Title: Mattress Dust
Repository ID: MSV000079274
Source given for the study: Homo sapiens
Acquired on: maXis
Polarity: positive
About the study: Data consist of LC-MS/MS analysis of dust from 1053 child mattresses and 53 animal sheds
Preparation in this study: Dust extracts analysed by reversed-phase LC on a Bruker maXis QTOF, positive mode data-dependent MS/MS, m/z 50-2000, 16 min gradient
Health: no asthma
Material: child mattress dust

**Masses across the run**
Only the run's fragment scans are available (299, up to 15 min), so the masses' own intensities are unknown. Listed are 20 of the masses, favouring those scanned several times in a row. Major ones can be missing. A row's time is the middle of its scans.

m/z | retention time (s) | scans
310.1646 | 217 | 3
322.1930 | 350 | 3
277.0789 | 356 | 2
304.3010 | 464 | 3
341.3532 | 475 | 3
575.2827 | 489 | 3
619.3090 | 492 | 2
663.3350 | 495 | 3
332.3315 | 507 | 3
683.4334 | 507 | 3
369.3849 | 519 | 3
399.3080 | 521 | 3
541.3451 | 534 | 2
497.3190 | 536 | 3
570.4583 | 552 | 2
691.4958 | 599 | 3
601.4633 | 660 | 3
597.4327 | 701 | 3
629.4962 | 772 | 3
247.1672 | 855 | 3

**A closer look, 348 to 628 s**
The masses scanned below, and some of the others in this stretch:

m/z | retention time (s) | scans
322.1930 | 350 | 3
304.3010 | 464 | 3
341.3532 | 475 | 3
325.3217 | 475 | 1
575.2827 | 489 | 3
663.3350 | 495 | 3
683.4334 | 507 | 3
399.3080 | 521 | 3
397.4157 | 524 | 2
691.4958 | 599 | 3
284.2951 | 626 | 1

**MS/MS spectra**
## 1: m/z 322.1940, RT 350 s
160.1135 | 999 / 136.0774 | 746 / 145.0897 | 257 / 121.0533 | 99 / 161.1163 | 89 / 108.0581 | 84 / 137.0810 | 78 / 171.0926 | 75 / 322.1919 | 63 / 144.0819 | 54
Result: The ion is C20H24N3O+.
Peak assignments:
322.1919 C20H24N3O+ precursor
171.0926 C11H11N2+
160.1135 C11H14N+
144.0819 C10H10N+
136.0774 C8H10NO+

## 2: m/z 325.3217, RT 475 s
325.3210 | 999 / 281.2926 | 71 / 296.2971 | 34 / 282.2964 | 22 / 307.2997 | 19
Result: The ion is C20H41N2O+.
Ranked candidates for C20H40N2O [M+H]+:
2-(2-pentadecyl-4,5-dihydroimidazol-1-yl)ethanol, CCCCCCCCCCCCCCCC1=NCCN1CCO: 0.13
not listed: 0.87
Peak assignments:
325.3210 C20H41N2O+ precursor
296.2971 C19H38NO+ (loss of CH3N)
281.2926 C18H37N2+ (loss of C2H4O)

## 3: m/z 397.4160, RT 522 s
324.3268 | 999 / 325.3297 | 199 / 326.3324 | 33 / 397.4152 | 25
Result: The ion is C25H53N2O+.
Ranked candidates:
CC[N+](C)(C)CCCNC(=O)CCCCCCCCCCCCCCC(C)C as [M]+: 0.22
ethyl-dimethyl-[3-(octadecanoylamino)propyl]azanium, CCCCCCCCCCCCCCCCCC(=O)NCCC[N+](C)(C)CC as [M]+: 0.09
N-[3-(diethylamino)propyl]octadecanamide, CCCCCCCCCCCCCCCCCC(=O)NCCCN(CC)CC as [M+H]+: 0.06
not listed: 0.63
Peak assignments:
397.4152 C25H53N2O+ precursor
324.3268 C21H42NO+ (loss of C4H11N)

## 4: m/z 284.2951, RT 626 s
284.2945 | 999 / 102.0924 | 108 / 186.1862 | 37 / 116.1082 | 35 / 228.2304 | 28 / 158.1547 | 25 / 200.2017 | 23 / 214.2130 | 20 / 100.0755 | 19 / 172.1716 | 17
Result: C18H38NO+; most likely C18H37NO as [M+H]+. No structure assigned.
Ranked candidates for C18H37NO [M+H]+:
Dodecanamide, N-hexyl-, CCCCCCCCCCCC(=O)NCCCCCC: 0.24
N,N-dimethylhexadecanamide, CCCCCCCCCCCCCCCC(=O)N(C)C: 0.04
N-butyltetradecanamide, CCCCCCCCCCCCCC(=O)NCCCC: 0.03
not listed: 0.69
Peak assignments:
284.2945 C18H38NO+ precursor
228.2304 C14H30NO+ (loss of C4H8)
200.2017 C12H26NO+ (loss of C6H12)
186.1862 C11H24NO+ (loss of C7H14)
158.1547 C9H20NO+
116.1082 C6H14NO+
102.0924 C5H12NO+
100.0755 C5H10NO+

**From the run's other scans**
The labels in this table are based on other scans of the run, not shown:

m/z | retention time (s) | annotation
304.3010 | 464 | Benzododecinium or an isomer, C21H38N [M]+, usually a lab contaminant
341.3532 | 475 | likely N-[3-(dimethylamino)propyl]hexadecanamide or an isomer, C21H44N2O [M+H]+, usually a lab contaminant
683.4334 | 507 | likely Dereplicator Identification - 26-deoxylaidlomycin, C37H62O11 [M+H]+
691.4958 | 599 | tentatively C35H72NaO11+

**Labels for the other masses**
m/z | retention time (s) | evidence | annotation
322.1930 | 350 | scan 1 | C20H24N3O+
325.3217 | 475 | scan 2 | C20H41N2O+
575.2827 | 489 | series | likely an ethoxylated polymer, one of a series with steps of C2H4O
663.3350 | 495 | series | likely an ethoxylated polymer, one of a series with steps of C2H4O
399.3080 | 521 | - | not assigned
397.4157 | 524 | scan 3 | C25H53N2O+
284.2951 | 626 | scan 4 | probably C18H37NO [M+H]+